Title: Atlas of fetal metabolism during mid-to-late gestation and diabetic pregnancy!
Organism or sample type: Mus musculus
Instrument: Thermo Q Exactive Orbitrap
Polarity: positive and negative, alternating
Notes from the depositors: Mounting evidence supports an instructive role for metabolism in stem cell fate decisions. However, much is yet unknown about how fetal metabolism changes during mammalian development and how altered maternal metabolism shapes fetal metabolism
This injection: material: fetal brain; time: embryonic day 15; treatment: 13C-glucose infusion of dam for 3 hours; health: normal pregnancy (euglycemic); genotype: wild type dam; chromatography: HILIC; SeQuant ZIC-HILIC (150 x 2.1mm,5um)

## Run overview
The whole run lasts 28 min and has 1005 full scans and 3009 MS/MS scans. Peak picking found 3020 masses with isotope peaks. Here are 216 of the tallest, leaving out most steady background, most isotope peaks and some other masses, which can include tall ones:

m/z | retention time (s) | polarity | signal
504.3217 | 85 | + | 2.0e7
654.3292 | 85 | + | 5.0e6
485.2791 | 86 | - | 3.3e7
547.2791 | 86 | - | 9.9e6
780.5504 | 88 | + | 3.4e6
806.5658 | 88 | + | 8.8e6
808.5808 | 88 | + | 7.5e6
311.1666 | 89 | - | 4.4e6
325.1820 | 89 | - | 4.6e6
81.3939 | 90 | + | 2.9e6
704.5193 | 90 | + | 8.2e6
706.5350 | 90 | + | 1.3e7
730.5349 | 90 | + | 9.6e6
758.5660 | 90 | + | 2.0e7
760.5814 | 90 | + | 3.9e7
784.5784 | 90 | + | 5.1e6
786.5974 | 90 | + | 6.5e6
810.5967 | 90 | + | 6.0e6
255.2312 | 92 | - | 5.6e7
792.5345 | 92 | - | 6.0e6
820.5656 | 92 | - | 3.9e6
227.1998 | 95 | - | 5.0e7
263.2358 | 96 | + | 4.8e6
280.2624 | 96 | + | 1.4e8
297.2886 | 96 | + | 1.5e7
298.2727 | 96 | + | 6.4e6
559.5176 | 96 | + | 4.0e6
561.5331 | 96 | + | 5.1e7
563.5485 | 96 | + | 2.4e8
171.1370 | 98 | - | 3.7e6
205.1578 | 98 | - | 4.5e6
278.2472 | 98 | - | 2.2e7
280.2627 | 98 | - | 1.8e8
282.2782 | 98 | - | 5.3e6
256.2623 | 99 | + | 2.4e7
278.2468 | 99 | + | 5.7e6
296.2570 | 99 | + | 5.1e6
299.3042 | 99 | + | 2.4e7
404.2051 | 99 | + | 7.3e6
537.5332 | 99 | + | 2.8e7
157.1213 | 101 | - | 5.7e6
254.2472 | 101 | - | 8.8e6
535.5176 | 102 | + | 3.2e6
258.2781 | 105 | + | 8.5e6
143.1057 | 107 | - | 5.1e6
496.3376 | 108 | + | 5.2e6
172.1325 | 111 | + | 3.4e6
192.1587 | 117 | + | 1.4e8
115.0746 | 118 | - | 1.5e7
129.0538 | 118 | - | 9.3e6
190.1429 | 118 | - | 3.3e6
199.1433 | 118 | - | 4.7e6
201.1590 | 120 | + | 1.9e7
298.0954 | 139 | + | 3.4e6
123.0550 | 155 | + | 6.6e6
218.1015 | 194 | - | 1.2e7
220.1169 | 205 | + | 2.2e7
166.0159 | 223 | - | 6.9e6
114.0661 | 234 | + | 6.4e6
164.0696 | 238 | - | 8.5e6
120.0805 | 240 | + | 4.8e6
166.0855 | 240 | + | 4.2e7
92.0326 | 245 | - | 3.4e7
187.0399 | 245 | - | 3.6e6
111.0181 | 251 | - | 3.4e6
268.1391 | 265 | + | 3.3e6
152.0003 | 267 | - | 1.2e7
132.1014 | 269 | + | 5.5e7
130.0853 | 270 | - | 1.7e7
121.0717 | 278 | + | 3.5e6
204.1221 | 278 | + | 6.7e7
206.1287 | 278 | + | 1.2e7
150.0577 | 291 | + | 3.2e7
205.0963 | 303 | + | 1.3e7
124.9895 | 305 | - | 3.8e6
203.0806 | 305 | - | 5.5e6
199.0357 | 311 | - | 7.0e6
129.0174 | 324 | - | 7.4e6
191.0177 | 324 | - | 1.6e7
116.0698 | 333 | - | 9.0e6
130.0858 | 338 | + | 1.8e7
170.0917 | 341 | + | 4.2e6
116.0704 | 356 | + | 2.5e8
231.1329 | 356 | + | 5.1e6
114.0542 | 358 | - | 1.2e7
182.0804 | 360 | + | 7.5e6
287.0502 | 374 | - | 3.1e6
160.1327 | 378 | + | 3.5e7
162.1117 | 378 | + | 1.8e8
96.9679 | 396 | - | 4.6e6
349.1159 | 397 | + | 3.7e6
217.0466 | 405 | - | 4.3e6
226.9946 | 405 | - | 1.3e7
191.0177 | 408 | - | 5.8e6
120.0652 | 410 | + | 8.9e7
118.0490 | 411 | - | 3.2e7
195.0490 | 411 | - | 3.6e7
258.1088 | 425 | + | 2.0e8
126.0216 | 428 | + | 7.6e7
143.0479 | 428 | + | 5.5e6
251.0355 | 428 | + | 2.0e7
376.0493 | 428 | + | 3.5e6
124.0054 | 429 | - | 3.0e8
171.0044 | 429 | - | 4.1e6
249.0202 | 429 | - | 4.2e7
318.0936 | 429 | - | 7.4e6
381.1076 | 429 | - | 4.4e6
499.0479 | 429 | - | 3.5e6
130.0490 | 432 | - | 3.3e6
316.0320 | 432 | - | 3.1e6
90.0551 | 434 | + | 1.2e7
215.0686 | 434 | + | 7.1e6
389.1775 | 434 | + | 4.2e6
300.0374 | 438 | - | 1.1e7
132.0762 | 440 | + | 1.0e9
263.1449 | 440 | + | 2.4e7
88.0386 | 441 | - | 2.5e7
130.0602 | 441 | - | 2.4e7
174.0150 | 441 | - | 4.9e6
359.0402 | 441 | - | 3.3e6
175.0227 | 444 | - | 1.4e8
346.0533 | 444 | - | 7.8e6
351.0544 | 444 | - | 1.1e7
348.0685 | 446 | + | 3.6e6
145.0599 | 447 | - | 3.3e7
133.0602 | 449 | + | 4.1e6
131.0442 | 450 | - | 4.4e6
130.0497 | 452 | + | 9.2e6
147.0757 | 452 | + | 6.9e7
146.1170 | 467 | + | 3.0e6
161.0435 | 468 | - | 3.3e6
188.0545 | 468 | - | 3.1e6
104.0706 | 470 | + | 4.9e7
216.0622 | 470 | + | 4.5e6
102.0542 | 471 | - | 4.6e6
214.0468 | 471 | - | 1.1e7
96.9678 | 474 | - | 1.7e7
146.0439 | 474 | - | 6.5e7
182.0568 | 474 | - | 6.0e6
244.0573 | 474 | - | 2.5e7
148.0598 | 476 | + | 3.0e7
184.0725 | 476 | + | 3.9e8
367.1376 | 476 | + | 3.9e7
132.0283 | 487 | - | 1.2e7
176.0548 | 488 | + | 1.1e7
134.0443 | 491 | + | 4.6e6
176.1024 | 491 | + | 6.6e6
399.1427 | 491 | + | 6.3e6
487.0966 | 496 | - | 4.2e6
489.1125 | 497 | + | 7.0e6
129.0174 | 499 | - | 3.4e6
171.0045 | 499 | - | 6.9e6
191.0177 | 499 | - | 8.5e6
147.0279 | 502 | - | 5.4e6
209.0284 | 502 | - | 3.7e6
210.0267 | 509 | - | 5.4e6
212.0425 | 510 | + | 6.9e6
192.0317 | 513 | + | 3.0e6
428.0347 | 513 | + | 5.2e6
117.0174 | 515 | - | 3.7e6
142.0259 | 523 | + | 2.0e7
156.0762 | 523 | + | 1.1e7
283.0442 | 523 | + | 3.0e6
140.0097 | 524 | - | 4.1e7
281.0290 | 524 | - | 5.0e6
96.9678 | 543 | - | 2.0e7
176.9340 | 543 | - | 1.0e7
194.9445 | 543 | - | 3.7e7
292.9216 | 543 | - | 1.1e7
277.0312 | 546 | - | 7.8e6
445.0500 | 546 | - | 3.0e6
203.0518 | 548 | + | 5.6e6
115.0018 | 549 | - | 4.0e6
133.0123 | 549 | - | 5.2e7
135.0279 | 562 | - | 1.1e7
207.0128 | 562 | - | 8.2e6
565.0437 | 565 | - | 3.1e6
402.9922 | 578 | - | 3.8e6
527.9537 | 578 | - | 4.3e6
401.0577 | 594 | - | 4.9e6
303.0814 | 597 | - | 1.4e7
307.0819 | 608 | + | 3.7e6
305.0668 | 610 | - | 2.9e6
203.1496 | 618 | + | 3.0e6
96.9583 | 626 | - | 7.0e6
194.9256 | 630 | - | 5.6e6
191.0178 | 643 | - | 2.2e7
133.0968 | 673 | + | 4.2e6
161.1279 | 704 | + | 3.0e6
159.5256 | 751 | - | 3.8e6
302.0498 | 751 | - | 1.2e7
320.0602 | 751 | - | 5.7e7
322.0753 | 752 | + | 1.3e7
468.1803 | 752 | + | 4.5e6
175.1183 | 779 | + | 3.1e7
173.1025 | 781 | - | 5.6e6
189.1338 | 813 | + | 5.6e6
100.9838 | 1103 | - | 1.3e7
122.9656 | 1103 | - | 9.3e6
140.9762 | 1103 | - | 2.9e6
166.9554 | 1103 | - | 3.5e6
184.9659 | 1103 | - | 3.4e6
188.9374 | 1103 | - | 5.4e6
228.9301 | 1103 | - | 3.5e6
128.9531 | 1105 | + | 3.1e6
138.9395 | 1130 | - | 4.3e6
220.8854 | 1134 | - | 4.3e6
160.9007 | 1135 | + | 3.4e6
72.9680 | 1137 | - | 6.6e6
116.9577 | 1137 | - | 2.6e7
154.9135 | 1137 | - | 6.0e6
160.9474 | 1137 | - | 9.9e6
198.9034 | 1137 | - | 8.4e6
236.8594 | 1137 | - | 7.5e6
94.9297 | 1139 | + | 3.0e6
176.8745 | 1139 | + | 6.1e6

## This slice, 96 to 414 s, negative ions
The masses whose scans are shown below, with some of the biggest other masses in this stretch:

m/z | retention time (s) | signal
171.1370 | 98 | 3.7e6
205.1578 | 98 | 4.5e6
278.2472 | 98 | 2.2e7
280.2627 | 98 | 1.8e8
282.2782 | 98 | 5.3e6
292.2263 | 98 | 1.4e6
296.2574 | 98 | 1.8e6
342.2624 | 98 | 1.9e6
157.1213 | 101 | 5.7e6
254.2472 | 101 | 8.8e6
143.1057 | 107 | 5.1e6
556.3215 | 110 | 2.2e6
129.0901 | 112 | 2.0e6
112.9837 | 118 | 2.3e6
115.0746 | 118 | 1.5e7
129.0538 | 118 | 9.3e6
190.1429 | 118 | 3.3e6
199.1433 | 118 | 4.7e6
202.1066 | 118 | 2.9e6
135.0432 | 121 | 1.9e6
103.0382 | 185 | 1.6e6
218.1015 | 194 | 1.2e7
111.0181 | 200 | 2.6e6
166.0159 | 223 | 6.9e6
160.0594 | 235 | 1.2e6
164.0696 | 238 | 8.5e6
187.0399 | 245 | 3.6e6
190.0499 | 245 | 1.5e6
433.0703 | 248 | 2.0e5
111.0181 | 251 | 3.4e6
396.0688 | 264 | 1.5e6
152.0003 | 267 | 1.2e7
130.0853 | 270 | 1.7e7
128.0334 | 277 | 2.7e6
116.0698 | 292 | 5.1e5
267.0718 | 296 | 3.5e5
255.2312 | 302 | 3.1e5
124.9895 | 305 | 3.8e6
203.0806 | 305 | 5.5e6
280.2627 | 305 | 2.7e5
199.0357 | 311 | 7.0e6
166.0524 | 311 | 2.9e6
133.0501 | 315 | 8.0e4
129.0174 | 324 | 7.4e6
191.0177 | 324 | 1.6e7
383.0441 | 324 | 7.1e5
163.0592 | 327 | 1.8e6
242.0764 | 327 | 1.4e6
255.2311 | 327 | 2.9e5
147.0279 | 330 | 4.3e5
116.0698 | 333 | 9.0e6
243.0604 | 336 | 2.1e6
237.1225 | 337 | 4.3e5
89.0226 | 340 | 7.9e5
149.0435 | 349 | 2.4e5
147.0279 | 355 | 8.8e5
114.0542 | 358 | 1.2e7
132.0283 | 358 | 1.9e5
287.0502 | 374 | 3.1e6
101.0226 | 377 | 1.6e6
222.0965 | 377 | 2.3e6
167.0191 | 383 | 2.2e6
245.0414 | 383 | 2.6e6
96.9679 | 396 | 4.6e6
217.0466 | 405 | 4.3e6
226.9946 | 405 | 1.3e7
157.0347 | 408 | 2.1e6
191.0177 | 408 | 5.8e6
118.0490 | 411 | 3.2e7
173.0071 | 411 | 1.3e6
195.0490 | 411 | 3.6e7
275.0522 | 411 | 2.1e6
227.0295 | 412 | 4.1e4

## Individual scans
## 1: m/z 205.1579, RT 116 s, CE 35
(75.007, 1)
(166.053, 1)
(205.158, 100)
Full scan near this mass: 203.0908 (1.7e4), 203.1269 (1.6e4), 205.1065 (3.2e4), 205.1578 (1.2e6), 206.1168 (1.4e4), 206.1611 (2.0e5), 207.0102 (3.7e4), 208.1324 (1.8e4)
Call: Composition C14H21O-; not identified further. This scan alone may not settle the call.

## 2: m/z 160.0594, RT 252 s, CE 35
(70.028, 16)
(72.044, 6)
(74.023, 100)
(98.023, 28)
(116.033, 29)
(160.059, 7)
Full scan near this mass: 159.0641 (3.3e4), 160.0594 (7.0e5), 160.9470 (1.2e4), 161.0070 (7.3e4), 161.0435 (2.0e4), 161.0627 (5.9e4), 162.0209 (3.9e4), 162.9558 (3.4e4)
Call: Likely N-acetyl-threonine, CC(=O)NC(C(=O)O)C(C)O (C6H11NO4, [M-H]-). Much of the strong signal is not assigned to this ion.

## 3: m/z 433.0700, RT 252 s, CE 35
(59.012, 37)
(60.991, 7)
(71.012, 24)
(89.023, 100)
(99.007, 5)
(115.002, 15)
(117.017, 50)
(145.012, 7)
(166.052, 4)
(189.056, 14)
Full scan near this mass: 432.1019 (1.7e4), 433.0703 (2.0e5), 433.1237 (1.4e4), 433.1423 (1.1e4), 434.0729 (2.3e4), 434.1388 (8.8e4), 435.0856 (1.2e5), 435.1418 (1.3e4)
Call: Unassigned.

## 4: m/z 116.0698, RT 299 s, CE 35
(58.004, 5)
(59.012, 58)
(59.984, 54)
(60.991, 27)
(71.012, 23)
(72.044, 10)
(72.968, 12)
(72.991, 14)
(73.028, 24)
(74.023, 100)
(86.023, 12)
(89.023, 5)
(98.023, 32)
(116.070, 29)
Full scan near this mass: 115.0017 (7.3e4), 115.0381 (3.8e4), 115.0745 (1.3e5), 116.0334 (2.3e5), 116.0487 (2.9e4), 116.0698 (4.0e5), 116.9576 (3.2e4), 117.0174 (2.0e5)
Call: Losses from the precursor: C3H6 to 74.023, C2H7N to 71.012.

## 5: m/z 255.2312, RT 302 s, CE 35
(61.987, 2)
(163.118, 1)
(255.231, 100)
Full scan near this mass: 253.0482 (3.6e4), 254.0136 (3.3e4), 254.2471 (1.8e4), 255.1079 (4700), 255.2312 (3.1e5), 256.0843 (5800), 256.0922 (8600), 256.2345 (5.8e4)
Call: Composition C16H31O2-; not identified further. This scan alone may not settle the call.

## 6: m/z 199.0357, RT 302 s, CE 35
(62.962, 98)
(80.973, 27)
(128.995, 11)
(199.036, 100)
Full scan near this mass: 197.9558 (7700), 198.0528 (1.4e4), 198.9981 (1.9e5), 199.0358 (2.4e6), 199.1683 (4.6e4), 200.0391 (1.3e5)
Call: Tentative composition C5H12O6P-. Much of the strong signal is not assigned to this ion.

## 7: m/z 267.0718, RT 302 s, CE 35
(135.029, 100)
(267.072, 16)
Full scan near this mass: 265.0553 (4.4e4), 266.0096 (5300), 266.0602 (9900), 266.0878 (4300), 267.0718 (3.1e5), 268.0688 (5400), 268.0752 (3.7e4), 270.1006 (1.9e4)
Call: C10H11N4O5-; most likely C10H12N4O5 as [M-H]-. No structure assigned. This scan alone may not settle the call.
Peaks: 135.029 = C4H7O5-; 267.072 = precursor
Candidates for C10H12N4O5 [M-H]-, with the chance of each: Inosine, O=c1nc[nH]c2c1ncn2C1OC(CO)C(O)C1O, p=29%; Allopurinol riboside, OCC1OC(n2ncc3c(O)ncnc32)C(O)C1O, p=11%; not listed, p=60%

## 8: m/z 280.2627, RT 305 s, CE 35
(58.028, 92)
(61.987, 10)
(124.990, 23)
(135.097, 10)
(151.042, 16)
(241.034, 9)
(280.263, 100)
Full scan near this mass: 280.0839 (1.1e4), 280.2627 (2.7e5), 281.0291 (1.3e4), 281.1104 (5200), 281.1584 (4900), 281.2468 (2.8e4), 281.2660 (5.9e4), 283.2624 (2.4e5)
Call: Tentative composition C18H34NO-. Much of the strong signal is not assigned to this ion.

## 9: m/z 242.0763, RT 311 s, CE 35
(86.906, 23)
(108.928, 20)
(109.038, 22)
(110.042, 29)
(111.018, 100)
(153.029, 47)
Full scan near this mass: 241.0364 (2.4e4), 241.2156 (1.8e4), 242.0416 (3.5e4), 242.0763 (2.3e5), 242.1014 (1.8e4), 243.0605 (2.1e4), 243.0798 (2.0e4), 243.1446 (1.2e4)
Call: [M-H]- of C9H13N3O5; best candidate, uncertain: NCC1OC(c2c[nH]c(=O)[nH]c2=O)C(O)C1O. This scan alone may not settle the call.
Candidates for C9H13N3O5 [M-H]-, with the chance of each: NCC1OC(c2c[nH]c(=O)[nH]c2=O)C(O)C1O, p=55%; O=c1[nH]cc(C2NC(CO)C(O)C2O)c(=O)[nH]1, p=7%; CC(=O)NCC(O)C(O)c1cc(=O)[nH][nH]c1=O, p=3%; not listed, p=35%

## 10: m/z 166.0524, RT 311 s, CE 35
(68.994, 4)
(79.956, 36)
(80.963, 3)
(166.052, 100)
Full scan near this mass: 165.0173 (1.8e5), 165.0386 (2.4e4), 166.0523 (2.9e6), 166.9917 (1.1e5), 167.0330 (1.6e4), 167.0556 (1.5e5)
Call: Likely inorganic or metal-containing ion. This scan alone may not settle the call.

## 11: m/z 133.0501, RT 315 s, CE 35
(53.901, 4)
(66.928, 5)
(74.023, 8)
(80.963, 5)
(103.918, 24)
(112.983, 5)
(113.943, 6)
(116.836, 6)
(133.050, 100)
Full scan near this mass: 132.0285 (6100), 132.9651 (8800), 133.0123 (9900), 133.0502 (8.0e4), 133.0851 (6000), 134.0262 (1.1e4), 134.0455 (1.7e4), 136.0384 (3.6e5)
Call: Tentative composition C5H9O4-.

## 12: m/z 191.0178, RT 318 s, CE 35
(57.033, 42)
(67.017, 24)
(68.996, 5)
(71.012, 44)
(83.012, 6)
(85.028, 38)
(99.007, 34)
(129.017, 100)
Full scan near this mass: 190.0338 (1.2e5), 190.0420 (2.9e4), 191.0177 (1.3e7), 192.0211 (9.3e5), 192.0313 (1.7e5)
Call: Composition C6H7O7-; not identified further. Much of the strong signal is not assigned to this ion.

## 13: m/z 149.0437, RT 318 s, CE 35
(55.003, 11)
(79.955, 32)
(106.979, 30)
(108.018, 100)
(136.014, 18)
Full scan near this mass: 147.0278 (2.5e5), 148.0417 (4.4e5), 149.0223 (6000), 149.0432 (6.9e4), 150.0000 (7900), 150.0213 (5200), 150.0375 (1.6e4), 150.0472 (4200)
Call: Composition C5H9O5-; not identified further. This scan alone may not settle the call. Much of the strong signal is not assigned to this ion.

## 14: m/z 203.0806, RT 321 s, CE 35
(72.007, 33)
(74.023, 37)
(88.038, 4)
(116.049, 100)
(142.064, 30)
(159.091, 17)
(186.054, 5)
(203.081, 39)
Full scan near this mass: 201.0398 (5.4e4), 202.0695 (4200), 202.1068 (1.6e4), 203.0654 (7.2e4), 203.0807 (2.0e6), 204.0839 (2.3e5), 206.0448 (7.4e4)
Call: Tentative composition C11H11N2O2-. The call may need more than this one scan. Much of the strong signal is not assigned to this ion.

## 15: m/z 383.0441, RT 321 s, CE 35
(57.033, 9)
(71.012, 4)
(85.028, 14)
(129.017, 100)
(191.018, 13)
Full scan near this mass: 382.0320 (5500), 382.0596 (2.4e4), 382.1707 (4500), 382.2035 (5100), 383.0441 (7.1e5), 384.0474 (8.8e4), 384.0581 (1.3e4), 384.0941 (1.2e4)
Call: Composition C12H15O14-; not identified further. This ion alone may not settle the call. Much of the strong signal is not assigned to this ion.

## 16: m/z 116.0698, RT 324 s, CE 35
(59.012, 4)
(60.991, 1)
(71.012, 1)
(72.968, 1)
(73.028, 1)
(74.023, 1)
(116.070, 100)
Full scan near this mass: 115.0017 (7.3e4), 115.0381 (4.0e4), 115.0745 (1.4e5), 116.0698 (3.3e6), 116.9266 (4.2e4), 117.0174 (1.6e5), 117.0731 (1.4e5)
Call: Losses from the precursor: C3H6 to 74.023, C2H7N to 71.012.

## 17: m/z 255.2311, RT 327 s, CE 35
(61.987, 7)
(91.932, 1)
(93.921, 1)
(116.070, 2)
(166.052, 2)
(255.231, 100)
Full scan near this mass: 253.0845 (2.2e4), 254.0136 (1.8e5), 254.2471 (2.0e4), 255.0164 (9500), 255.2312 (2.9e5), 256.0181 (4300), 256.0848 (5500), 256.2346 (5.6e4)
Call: Tentative composition C16H31O2-.

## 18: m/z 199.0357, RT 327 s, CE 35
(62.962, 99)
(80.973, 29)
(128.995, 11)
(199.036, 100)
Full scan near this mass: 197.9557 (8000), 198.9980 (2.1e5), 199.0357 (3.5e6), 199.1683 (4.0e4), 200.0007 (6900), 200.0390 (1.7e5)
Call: Tentative composition C5H12O6P-. Much of the strong signal is not assigned to this ion.

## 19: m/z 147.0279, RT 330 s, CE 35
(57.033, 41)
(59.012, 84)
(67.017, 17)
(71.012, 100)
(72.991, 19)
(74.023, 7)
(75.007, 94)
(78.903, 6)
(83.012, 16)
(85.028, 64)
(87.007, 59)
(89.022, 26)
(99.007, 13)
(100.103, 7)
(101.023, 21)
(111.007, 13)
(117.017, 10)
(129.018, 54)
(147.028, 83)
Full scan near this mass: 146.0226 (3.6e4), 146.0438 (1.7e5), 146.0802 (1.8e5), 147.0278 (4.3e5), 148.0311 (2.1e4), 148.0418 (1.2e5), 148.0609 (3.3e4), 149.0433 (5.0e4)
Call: Losses from the precursor: H2O to 129.018, CH2O2 to 101.023, C2H4O2 to 87.007, CH2O2 + H2O to 83.012.

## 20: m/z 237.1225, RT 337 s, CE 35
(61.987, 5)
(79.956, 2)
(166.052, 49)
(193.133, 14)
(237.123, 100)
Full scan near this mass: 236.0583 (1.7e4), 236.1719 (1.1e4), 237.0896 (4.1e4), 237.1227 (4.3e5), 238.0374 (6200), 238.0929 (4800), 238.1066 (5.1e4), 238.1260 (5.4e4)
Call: Tentative composition C12H17N2O3-. This scan alone may not settle the call.
Peaks: 166.052 = C8H8NO3- loss of C4H9N; 193.133 = C11H17N2O- loss of CO2; 237.123 = precursor

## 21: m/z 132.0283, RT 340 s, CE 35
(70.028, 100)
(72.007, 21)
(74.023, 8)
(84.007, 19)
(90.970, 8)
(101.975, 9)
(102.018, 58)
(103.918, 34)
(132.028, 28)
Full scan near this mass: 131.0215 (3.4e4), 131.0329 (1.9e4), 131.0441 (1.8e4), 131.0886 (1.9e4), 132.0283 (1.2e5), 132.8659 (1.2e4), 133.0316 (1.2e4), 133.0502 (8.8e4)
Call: Losses from the precursor: CH2O to 102.018, C2H4O2 to 72.007. By mass alone: 74.023 C2H4NO2-.

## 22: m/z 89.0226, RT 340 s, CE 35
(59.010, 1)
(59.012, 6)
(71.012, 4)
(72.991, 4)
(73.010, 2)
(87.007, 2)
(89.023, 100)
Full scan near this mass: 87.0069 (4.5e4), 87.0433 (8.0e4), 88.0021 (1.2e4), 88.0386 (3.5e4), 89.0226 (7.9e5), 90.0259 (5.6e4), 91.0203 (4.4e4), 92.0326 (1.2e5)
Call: Losses from the precursor: H2O to 71.012, CH2O to 59.012.

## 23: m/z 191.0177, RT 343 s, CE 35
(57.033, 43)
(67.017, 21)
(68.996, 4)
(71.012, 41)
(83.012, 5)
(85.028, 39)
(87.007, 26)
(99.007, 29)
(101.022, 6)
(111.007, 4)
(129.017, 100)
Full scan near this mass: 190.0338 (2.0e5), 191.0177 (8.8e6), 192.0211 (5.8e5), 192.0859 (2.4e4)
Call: Composition C6H7O7-; not identified further. Much of the strong signal is not assigned to this ion.

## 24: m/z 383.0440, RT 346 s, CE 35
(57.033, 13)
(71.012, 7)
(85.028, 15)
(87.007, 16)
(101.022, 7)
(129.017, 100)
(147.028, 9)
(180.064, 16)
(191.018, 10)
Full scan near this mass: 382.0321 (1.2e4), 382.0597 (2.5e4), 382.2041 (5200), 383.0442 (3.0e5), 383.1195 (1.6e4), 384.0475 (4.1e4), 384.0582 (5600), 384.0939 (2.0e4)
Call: Composition C12H15O14-; not identified further. This scan alone may not settle the call. Much of the strong signal is not assigned to this ion.

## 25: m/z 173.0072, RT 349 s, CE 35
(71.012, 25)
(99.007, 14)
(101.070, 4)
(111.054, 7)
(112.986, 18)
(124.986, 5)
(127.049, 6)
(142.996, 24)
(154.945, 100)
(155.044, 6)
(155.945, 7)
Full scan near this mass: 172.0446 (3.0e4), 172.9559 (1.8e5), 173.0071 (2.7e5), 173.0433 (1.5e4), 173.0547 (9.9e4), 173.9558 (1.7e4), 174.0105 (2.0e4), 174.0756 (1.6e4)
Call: Composition C6H5O6-; not identified further. This scan alone may not settle the call. Much of the strong signal is not assigned to this ion. The spectrum may be mixed.

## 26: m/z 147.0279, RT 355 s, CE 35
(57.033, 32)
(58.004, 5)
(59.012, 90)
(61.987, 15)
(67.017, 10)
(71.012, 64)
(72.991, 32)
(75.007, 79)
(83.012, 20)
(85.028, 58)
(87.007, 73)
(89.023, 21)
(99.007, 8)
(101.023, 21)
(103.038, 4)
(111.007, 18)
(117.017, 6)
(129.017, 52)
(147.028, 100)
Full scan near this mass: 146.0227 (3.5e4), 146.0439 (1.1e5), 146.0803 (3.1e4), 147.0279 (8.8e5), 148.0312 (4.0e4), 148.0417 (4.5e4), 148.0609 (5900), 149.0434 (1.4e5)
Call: Losses from the precursor: H2O to 129.017, CH2O2 to 101.023, C2H4O2 to 87.007, CH2O2 + H2O to 83.012.

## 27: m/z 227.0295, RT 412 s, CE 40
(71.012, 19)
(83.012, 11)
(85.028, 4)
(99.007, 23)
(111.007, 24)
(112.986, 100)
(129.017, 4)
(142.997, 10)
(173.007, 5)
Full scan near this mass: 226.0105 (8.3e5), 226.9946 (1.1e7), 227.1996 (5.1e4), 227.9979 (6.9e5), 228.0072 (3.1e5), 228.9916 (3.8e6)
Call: Tentative composition C8H7N2O6-. This ion alone may not settle the call. Much of the strong signal is not assigned to this ion. The spectrum may be mixed.

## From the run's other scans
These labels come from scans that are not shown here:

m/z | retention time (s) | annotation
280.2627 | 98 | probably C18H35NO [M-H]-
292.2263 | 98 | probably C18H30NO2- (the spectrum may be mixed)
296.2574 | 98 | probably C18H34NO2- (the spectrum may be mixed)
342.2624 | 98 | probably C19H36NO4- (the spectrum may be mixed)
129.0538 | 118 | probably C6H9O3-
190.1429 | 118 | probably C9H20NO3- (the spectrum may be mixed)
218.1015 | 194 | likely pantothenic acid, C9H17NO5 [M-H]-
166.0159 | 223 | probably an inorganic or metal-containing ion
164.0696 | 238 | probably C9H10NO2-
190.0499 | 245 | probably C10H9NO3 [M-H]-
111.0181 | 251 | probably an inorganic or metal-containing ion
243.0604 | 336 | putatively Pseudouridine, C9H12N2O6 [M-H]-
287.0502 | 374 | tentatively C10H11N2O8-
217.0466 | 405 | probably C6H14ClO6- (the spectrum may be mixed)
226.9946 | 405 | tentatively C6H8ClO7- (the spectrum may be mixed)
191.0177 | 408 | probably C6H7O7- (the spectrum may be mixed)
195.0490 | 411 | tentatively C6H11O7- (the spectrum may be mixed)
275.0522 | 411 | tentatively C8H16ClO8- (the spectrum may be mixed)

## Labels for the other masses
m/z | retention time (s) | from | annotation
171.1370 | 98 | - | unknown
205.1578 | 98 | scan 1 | probably C14H21O-
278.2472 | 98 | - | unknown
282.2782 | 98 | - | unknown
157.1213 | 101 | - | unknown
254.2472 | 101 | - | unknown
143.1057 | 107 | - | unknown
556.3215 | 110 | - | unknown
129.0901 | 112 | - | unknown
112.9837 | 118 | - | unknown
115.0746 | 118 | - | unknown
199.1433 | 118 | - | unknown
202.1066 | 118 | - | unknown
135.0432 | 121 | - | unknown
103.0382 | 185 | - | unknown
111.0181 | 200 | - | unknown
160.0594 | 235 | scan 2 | likely N-acetyl-threonine, C6H11NO4 [M-H]- (the spectrum may be mixed)
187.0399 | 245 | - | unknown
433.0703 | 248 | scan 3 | unknown
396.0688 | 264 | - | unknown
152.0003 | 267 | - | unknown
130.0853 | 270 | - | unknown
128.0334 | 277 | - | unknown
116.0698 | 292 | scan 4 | unknown
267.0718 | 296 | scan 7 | probably C10H12N4O5 [M-H]-
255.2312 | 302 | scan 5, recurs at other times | probably C16H31O2- (perhaps background, or a peak's tail)
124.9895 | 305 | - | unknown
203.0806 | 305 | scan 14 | tentatively C11H11N2O2- (the spectrum may be mixed)
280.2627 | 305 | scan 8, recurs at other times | tentatively C18H34NO- (the spectrum may be mixed) (perhaps background, or a peak's tail)
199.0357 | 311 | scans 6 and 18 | tentatively C5H12O6P- (the spectrum may be mixed)
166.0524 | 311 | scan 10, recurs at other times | probably an inorganic or metal-containing ion (perhaps background, or a peak's tail)
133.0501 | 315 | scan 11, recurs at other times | tentatively C5H9O4- (perhaps background, or a peak's tail)
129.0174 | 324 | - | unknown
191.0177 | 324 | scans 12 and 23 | probably C6H7O7- (the spectrum may be mixed)
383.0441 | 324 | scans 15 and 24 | probably C12H15O14- (the spectrum may be mixed)
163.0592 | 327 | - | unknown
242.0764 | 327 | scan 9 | tentatively NCC1OC(c2c[nH]c(=O)[nH]c2=O)C(O)C1O, C9H13N3O5 [M-H]-
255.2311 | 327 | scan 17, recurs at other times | tentatively C16H31O2- (perhaps background, or a peak's tail)
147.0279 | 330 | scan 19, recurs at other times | unknown (perhaps background, or a peak's tail)
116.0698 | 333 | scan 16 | unknown
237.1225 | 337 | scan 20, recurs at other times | tentatively C12H17N2O3- (perhaps background, or a peak's tail)
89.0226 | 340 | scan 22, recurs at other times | unknown (perhaps background, or a peak's tail)
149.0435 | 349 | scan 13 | probably C5H9O5- (the spectrum may be mixed)
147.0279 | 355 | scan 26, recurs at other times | unknown (perhaps background, or a peak's tail)
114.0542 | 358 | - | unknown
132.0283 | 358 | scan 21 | unknown
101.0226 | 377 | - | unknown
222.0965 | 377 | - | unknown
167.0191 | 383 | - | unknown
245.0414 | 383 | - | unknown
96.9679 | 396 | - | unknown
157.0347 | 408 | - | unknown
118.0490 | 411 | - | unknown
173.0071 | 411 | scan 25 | probably C6H5O6- (the spectrum may be mixed)
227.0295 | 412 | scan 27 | tentatively C8H7N2O6- (the spectrum may be mixed)